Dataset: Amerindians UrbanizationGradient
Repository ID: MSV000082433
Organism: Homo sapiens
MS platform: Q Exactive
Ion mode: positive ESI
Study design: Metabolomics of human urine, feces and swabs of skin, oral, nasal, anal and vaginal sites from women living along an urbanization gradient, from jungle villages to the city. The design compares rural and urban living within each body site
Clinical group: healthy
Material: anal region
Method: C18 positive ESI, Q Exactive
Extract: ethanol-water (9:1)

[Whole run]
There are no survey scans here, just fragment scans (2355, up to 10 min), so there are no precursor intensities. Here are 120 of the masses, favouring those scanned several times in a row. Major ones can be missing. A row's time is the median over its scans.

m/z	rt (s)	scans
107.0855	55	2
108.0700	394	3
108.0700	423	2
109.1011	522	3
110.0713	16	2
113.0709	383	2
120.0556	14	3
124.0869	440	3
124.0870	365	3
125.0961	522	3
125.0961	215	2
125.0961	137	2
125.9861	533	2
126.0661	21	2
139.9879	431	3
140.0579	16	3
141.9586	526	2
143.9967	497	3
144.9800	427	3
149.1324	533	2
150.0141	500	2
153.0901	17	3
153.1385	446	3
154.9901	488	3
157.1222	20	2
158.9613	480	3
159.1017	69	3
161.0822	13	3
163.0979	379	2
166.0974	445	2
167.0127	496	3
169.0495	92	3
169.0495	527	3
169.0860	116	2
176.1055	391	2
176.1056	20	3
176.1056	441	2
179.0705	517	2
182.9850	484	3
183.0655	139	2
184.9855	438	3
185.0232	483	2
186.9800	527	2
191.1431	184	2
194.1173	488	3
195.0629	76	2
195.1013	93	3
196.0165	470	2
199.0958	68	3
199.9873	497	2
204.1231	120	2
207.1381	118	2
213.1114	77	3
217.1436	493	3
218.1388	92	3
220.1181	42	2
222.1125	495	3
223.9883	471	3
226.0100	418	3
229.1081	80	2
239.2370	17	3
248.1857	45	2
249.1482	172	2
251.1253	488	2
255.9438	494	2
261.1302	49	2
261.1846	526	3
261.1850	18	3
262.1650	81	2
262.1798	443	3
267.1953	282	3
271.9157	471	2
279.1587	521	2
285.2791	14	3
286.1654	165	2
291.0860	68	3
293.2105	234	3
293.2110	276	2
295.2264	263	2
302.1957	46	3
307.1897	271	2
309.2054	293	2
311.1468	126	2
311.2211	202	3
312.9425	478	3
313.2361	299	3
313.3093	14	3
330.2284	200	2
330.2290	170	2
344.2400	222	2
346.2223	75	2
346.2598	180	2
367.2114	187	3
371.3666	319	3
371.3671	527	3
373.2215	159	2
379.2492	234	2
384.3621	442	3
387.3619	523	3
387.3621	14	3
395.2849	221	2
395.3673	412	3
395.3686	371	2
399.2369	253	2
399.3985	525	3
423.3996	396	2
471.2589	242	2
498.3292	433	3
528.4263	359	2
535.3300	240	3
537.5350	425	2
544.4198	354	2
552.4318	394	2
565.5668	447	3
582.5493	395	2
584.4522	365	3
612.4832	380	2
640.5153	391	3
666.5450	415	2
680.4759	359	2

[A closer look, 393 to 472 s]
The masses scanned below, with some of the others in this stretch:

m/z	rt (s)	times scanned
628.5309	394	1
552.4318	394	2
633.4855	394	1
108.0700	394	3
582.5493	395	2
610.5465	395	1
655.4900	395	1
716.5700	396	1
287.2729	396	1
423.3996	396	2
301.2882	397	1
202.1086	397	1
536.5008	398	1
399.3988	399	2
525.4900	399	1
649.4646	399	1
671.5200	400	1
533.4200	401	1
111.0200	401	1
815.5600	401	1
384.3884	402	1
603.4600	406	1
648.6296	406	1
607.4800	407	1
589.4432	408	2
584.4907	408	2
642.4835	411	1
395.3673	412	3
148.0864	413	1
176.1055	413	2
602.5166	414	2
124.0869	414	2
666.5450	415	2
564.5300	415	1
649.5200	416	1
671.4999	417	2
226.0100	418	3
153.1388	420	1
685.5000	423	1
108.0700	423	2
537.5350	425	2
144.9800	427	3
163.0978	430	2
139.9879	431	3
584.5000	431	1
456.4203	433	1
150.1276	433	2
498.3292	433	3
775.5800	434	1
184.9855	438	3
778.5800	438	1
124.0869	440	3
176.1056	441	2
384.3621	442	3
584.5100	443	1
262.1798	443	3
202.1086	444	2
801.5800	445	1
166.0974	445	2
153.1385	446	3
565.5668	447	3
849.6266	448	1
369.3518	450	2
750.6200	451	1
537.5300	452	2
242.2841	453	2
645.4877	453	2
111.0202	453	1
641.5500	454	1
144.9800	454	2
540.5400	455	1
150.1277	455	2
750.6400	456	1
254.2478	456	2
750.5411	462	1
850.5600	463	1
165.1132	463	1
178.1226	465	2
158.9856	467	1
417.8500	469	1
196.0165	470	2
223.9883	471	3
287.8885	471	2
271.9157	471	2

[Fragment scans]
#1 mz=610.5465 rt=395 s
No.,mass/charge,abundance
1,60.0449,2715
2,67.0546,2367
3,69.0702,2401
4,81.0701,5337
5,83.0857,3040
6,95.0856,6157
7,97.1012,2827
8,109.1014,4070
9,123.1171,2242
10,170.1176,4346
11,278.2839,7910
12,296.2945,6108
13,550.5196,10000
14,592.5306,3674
Low-mass fragments fit 123.1171 C9H15+, 109.1014 C8H13+, 97.1012 C7H13+, 95.0856 C7H11+, 83.0857 C6H11+, 81.0701 C6H9+, 69.0702 C5H9+, 67.0546 C5H7+, 60.0449 C2H6NO+. No confident formula. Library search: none.

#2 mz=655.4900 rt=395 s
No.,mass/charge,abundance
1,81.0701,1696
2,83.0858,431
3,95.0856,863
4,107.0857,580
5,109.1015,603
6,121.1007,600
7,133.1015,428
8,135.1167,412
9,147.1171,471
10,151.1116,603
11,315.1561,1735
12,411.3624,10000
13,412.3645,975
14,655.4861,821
Low-mass fragments fit 109.1015 C8H13+, 107.0857 C8H11+, 95.0856 C7H11+, 81.0701 C6H9+. No confident formula. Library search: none.

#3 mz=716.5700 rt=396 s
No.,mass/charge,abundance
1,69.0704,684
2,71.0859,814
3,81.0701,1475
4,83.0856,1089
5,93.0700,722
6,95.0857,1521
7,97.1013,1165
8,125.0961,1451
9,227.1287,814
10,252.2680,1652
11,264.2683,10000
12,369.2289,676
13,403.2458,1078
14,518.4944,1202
Tentatively the lipid HexCer 34:1;O3 (C40H77NO9, [M+H]+).
Fragment ions: m/z 69.0704 C5H9+; m/z 71.0859 C5H11+; m/z 81.0701 C6H9+; m/z 83.0856 C6H11+; m/z 93.0700 C7H9+; m/z 95.0857 C7H11+; m/z 97.1013 C7H13+; m/z 227.1287 C12H19O4+; m/z 252.2680 C17H34N+; m/z 264.2683 C18H34N+; m/z 369.2289 C20H33O6+; m/z 518.4944 C34H64NO2+

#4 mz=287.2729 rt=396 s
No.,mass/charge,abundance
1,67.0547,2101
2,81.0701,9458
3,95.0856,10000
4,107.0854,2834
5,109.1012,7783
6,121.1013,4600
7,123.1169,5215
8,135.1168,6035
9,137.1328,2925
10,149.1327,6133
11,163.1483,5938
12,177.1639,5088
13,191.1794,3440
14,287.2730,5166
Composition C21H35+; not identified further.
Fragment ions: m/z 67.0547 C5H7+; m/z 81.0701 C6H9+; m/z 95.0856 C7H11+; m/z 107.0854 C8H11+; m/z 109.1012 C8H13+; m/z 123.1169 C9H15+; m/z 135.1168 C10H15+; m/z 137.1328 C10H17+; m/z 149.1327 C11H17+; m/z 163.1483 C12H19+; m/z 177.1639 C13H21+; m/z 191.1794 C14H23+; m/z 287.2730 precursor

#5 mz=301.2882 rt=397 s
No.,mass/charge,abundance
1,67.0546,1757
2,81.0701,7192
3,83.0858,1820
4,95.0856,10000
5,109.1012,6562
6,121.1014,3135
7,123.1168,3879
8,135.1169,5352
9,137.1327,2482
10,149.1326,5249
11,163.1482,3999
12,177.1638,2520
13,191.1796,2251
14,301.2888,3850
Composition C22H37+; not identified further.
Fragment ions: m/z 67.0546 C5H7+; m/z 81.0701 C6H9+; m/z 83.0858 C6H11+; m/z 95.0856 C7H11+; m/z 109.1012 C8H13+; m/z 123.1168 C9H15+; m/z 135.1169 C10H15+; m/z 137.1327 C10H17+; m/z 149.1326 C11H17+; m/z 163.1482 C12H19+; m/z 177.1638 C13H21+; m/z 191.1796 C14H23+; m/z 301.2888 precursor

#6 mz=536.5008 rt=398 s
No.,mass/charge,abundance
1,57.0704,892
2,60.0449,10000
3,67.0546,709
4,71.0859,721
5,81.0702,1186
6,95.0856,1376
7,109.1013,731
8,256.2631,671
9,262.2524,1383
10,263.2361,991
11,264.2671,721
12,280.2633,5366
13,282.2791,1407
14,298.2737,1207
Composition C34H66NO3+; not identified further.
Fragment ions: m/z 57.0704 C4H9+; m/z 60.0449 C2H6NO+; m/z 67.0546 C5H7+; m/z 71.0859 C5H11+; m/z 81.0702 C6H9+; m/z 95.0856 C7H11+; m/z 109.1013 C8H13+; m/z 256.2631 C16H34NO+; m/z 262.2524 C18H32N+; m/z 263.2361 C18H31O+; m/z 280.2633 C18H34NO+; m/z 282.2791 C18H36NO+; m/z 298.2737 C18H36NO2+

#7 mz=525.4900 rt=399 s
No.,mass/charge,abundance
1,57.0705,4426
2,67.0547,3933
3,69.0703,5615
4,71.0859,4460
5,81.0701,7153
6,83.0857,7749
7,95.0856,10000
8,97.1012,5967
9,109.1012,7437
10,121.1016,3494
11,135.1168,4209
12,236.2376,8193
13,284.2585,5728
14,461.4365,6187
Low-mass fragments fit 135.1168 C10H15+, 109.1012 C8H13+, 97.1012 C7H13+, 95.0856 C7H11+, 83.0857 C6H11+, 81.0701 C6H9+, 71.0859 C5H11+, 69.0703 C5H9+, 67.0547 C5H7+, 57.0705 C4H9+. No confident formula. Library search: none.

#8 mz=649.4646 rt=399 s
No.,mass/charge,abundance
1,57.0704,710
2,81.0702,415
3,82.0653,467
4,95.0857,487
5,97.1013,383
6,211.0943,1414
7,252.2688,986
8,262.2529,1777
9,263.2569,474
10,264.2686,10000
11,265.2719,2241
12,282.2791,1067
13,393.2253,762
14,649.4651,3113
Composition C36H66NaO8+; not identified further. Another ion of the same compound would help confirm this. Some main peaks are unassigned, so the spectrum may be mixed.

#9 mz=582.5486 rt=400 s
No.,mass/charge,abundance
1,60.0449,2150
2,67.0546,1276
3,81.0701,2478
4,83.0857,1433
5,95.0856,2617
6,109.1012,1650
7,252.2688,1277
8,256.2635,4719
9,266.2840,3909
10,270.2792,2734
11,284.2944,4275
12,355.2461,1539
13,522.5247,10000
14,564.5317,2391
C36H72NO4+; most likely C36H71NO4 as [M+H]+. No structure assigned. This scan alone may not settle the call.
Fragment ions: m/z 60.0449 C2H6NO+; m/z 67.0546 C5H7+; m/z 81.0701 C6H9+; m/z 83.0857 C6H11+; m/z 95.0856 C7H11+; m/z 109.1012 C8H13+; m/z 252.2688 C17H34N+; m/z 256.2635 C16H34NO+; m/z 266.2840 C18H36N+; m/z 270.2792 C17H36NO+; m/z 284.2944 C18H38NO+; m/z 522.5247 C34H68NO2+

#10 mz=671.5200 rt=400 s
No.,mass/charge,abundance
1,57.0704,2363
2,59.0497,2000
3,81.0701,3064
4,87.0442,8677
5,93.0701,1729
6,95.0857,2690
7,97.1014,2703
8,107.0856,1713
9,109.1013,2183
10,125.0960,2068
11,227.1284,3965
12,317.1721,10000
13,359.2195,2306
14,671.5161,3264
Low-mass fragments fit 109.1013 C8H13+, 107.0856 C8H11+, 97.1014 C7H13+, 95.0857 C7H11+, 93.0701 C7H9+, 87.0442 C4H7O2+, 81.0701 C6H9+, 59.0497 C3H7O+, 57.0704 C4H9+. Candidate ion formulas, none certain: C37H71N2O8+, score 0.13. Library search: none.

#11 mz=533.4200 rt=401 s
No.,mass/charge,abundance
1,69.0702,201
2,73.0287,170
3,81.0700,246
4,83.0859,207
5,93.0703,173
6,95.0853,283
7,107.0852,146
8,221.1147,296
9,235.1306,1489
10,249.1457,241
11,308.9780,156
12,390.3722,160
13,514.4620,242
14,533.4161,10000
Low-mass fragments fit 107.0852 C8H11+, 95.0853 C7H11+, 93.0703 C7H9+, 83.0859 C6H11+, 81.0700 C6H9+, 73.0287 C3H5O2+, 69.0702 C5H9+. No confident formula. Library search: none.

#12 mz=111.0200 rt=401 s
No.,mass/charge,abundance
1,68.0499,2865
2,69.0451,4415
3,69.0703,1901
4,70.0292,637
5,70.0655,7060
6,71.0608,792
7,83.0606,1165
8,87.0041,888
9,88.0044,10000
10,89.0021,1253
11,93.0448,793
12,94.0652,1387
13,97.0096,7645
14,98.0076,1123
No confident formula. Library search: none.

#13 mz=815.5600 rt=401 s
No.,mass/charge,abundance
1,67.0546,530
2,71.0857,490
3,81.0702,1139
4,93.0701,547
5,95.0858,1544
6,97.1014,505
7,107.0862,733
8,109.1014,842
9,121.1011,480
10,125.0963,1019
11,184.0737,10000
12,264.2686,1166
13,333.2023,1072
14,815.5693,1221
Low-mass fragments fit 109.1014 C8H13+, 107.0862 C8H11+, 97.1014 C7H13+, 95.0858 C7H11+, 93.0701 C7H9+, 81.0702 C6H9+, 67.0546 C5H7+. No confident formula. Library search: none.

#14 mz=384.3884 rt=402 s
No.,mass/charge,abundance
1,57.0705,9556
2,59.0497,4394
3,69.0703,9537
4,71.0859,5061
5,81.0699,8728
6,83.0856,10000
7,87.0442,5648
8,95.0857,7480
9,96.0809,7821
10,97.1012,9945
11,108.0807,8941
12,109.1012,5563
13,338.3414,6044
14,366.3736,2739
Low-mass fragments fit 109.1012 C8H13+, 108.0807 C7H10N+, 97.1012 C7H13+, 96.0809 C6H10N+, 95.0857 C7H11+, 87.0442 C4H7O2+, 83.0856 C6H11+, 81.0699 C6H9+, 71.0859 C5H11+, 69.0703 C5H9+, 59.0497 C3H7O+, 57.0705 C4H9+. No confident formula. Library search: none.

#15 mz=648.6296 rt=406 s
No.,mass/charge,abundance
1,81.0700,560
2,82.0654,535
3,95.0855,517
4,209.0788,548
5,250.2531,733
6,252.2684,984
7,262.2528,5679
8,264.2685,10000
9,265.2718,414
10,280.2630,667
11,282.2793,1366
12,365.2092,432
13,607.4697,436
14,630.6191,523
Cer 42:2;O2, C42H81NO3, [M+H]+; ceramide by its class-specific fragments.
Fragment ions: m/z 81.0700 C6H9+; m/z 82.0654 C5H8N+; m/z 95.0855 C7H11+; m/z 250.2531 C17H32N+; m/z 252.2684 C17H34N+; m/z 262.2528 C18H32N+; m/z 264.2685 C18H34N+; m/z 280.2630 C18H34NO+; m/z 282.2793 C18H36NO+; m/z 630.6191 C42H80NO2+

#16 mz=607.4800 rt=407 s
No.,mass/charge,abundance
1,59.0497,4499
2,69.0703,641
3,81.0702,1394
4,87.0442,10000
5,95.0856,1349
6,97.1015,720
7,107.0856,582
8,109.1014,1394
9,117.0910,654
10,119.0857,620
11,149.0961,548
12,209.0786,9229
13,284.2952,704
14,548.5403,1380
Low-mass fragments fit 119.0857 C9H11+, 109.1014 C8H13+, 107.0856 C8H11+, 97.1015 C7H13+, 95.0856 C7H11+, 87.0442 C4H7O2+, 81.0702 C6H9+, 69.0703 C5H9+, 59.0497 C3H7O+. No confident formula. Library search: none.

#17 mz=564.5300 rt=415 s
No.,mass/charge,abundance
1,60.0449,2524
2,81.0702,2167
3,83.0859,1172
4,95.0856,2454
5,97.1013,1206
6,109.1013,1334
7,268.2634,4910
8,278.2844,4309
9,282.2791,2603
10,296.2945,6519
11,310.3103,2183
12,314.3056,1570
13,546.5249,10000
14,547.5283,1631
Low-mass fragments fit 109.1013 C8H13+, 97.1013 C7H13+, 95.0856 C7H11+, 83.0859 C6H11+, 81.0702 C6H9+, 60.0449 C2H6NO+. No confident formula. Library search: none.

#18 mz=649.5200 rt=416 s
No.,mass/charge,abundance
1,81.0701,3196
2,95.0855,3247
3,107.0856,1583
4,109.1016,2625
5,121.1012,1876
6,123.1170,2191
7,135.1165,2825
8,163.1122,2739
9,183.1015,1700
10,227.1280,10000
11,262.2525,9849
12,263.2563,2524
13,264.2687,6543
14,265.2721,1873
Low-mass fragments fit 163.1122 C11H15O+, 135.1165 C10H15+, 123.1170 C9H15+, 109.1016 C8H13+, 107.0856 C8H11+, 95.0855 C7H11+, 81.0701 C6H9+. No confident formula. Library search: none.

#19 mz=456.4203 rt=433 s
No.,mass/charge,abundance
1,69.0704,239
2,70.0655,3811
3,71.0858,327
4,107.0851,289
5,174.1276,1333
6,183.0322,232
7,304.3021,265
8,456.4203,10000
Formula C31H53NO ([M+H]+), rings plus double bonds: 6. No structure assigned.
Fragment ions: m/z 69.0704 C5H9+; m/z 70.0655 C4H8N+; m/z 71.0858 C5H11+; m/z 107.0851 C8H11+; m/z 174.1276 C12H16N+; m/z 456.4203 precursor

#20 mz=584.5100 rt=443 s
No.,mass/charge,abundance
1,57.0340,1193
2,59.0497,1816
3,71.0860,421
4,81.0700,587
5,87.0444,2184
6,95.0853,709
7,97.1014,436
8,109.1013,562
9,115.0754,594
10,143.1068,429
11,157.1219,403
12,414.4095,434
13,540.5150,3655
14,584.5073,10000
Low-mass fragments fit 109.1013 C8H13+, 97.1014 C7H13+, 95.0853 C7H11+, 87.0444 C4H7O2+, 81.0700 C6H9+, 71.0860 C5H11+, 59.0497 C3H7O+, 57.0340 C3H5O+. No confident formula. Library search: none.

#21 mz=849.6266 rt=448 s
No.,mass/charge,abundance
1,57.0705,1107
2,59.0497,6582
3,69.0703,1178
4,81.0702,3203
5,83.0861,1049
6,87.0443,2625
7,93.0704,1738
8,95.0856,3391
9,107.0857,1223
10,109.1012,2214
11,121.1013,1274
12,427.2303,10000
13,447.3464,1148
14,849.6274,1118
Low-mass fragments fit 109.1012 C8H13+, 107.0857 C8H11+, 95.0856 C7H11+, 93.0704 C7H9+, 87.0443 C4H7O2+, 83.0861 C6H11+, 81.0702 C6H9+, 69.0703 C5H9+, 59.0497 C3H7O+, 57.0705 C4H9+. No confident formula. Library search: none.

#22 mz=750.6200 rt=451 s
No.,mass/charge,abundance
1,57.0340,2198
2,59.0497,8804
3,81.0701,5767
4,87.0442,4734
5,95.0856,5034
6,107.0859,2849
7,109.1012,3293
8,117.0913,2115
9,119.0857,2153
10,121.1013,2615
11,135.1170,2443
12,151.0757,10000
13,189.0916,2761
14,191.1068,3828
Low-mass fragments fit 135.1170 C10H15+, 119.0857 C9H11+, 117.0913 C6H13O2+, 109.1012 C8H13+, 107.0859 C8H11+, 95.0856 C7H11+, 87.0442 C4H7O2+, 81.0701 C6H9+, 59.0497 C3H7O+, 57.0340 C3H5O+. Candidate ion formulas, none certain: C52H80NO2+, score 0.37; C45H84NO7+, score 0.13. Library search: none.

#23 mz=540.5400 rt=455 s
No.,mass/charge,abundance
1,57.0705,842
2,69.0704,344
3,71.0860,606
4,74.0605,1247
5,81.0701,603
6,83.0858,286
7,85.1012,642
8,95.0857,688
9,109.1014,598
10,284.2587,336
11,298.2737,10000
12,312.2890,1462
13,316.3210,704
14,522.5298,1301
Losses from the precursor: H2O to 522.5298. Low-mass fragments fit 109.1014 C8H13+, 95.0857 C7H11+, 85.1012 C6H13+, 81.0701 C6H9+, 74.0605 C3H8NO+, 71.0860 C5H11+, 57.0705 C4H9+. No confident formula. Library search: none.

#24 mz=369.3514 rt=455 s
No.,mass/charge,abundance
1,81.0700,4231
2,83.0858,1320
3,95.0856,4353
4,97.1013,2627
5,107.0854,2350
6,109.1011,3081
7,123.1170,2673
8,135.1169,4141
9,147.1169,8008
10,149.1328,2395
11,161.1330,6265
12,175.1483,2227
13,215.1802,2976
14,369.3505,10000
Composition C27H45+; not identified further. Class: Steroids and steroid derivatives.
Fragment ions: m/z 81.0700 C6H9+; m/z 83.0858 C6H11+; m/z 95.0856 C7H11+; m/z 97.1013 C7H13+; m/z 107.0854 C8H11+; m/z 109.1011 C8H13+; m/z 123.1170 C9H15+; m/z 135.1169 C10H15+; m/z 147.1169 C11H15+; m/z 149.1328 C11H17+; m/z 161.1330 C12H17+; m/z 175.1483 C13H19+; m/z 215.1802 C16H23+; m/z 369.3505 precursor

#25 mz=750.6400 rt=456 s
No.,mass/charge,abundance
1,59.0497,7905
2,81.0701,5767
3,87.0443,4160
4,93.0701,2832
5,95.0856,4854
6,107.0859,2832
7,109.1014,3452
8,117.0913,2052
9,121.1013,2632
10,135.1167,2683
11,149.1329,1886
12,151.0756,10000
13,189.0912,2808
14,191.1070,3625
Candidate ion formulas, none certain: C49H84NO4+, score 0.67. The first would be C49H80O4 as [M+NH4]+. Under C49H84NO4+: fragment formulas: 191.1070 C12H15O2+, 189.0912 C12H13O2+, 151.0756 C9H11O2+, 149.1329 C11H17+, 135.1167 C10H15+, 117.0913 C6H13O2+, 109.1014 C8H13+, 107.0859 C8H11+, 95.0856 C7H11+, 93.0701 C7H9+, 87.0443 C4H7O2+, 81.0701 C6H9+, 59.0497 C3H7O+. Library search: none.

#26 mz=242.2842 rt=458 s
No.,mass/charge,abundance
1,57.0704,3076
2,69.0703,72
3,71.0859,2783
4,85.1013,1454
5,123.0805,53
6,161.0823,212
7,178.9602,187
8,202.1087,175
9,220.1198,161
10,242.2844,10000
Composition C16H36N+; not identified further. Class: Organonitrogen compounds.
Fragment ions: m/z 57.0704 C4H9+; m/z 71.0859 C5H11+; m/z 85.1013 C6H13+; m/z 242.2844 precursor

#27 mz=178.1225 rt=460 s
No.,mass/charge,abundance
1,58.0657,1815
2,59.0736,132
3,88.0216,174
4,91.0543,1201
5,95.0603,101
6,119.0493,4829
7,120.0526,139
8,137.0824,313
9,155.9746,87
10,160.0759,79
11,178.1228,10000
Composition C11H16NO+; not identified further. Class: Benzene and substituted derivatives.
Possible structures for C11H16NO [M]+ (probability): (3-formylphenyl)methyl-trimethylazanium, C[N+](C)(C)Cc1cccc(C=O)c1 (18%); (2-formylphenyl)methyl-trimethylazanium, C[N+](C)(C)Cc1ccccc1C=O (18%); trimethyl(phenacyl)azanium, C[N+](C)(C)CC(=O)c1ccccc1 (16%); (4-formylphenyl)methyl-trimethylazanium, C[N+](C)(C)Cc1ccc(C=O)cc1 (4%); something else (44%)
Fragment ions: m/z 58.0657 C3H8N+; m/z 91.0543 C7H7+; m/z 119.0493 C8H7O+; m/z 178.1228 precursor

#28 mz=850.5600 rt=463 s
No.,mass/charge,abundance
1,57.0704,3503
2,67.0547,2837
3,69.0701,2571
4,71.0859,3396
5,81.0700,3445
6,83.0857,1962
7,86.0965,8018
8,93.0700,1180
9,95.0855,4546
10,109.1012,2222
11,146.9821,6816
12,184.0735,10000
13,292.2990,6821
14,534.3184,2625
Low-mass fragments fit 109.1012 C8H13+, 95.0855 C7H11+, 93.0700 C7H9+, 86.0965 C5H12N+, 83.0857 C6H11+, 81.0700 C6H9+, 71.0859 C5H11+, 69.0701 C5H9+, 67.0547 C5H7+, 57.0704 C4H9+. No confident formula. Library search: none.

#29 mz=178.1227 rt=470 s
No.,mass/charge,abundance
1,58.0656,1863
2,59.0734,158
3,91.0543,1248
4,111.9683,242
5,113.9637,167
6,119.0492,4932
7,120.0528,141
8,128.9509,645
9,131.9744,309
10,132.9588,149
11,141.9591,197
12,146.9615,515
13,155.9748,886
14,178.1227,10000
Composition C11H16NO+; not identified further.
Possible structures for C11H16NO [M]+ (probability): (2-formylphenyl)methyl-trimethylazanium, C[N+](C)(C)Cc1ccccc1C=O (28%); trimethyl(phenacyl)azanium, C[N+](C)(C)CC(=O)c1ccccc1 (17%); (3-formylphenyl)methyl-trimethylazanium, C[N+](C)(C)Cc1cccc(C=O)c1 (11%); (4-formylphenyl)methyl-trimethylazanium, C[N+](C)(C)Cc1ccc(C=O)cc1 (7%); something else (37%)
Fragment ions: m/z 58.0656 C3H8N+; m/z 91.0543 C7H7+; m/z 119.0492 C8H7O+; m/z 178.1227 precursor

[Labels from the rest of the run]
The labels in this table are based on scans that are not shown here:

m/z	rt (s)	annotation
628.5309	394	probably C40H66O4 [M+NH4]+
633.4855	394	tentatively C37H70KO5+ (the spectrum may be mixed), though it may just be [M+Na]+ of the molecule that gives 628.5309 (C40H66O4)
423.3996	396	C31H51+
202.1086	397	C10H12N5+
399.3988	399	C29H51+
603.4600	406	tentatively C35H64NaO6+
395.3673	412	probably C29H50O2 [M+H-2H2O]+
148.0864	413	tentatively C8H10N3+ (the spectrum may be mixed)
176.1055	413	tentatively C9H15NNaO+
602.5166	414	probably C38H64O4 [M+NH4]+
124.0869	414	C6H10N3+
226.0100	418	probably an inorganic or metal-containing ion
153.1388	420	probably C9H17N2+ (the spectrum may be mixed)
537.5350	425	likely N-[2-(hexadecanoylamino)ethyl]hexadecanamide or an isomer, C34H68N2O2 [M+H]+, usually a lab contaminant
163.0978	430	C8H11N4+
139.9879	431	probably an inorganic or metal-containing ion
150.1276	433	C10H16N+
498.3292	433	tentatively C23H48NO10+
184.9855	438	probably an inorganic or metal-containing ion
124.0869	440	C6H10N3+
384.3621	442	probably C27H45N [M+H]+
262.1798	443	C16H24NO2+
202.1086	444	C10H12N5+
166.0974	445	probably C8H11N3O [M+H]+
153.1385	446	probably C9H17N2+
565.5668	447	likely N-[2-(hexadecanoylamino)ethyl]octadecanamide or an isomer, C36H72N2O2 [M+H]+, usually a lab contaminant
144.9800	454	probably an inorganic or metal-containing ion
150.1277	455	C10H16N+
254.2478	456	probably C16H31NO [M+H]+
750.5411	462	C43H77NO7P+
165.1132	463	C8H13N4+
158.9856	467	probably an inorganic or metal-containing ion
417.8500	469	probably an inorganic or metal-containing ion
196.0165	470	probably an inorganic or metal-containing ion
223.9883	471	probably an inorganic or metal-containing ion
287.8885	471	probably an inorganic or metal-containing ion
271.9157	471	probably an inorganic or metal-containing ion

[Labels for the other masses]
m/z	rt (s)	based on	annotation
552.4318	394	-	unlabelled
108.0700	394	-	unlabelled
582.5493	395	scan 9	probably C36H71NO4 [M+H]+
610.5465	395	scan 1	unlabelled
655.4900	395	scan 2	unlabelled
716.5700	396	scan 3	tentatively HexCer 34:1;O3, C40H77NO9 [M+H]+
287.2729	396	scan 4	C21H35+
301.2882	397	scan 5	C22H37+
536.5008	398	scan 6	C34H66NO3+
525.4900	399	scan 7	unlabelled
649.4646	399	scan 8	probably C36H66NaO8+ (the spectrum may be mixed)
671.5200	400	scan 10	unlabelled
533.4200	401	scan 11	unlabelled
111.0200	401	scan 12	unlabelled
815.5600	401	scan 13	unlabelled
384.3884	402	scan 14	unlabelled
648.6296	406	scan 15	Cer 42:2;O2, C42H81NO3 [M+H]+
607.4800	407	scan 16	unlabelled
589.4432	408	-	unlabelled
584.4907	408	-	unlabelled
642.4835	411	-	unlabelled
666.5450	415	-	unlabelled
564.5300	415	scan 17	unlabelled
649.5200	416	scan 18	unlabelled
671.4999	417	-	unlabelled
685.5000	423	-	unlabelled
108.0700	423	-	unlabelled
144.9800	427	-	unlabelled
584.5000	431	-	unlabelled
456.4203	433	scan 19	probably C31H53NO [M+H]+
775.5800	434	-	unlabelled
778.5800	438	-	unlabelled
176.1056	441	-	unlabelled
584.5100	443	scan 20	unlabelled
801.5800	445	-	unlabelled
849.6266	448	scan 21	unlabelled
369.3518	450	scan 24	C27H45+
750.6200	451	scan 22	unlabelled
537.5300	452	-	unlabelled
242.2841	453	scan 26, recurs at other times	C16H36N+ (perhaps background, or a peak's tail)
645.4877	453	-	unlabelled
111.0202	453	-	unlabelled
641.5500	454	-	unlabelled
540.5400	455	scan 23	unlabelled
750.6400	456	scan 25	unlabelled
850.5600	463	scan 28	unlabelled
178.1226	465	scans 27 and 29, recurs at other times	C11H16NO+ (perhaps background, or a peak's tail)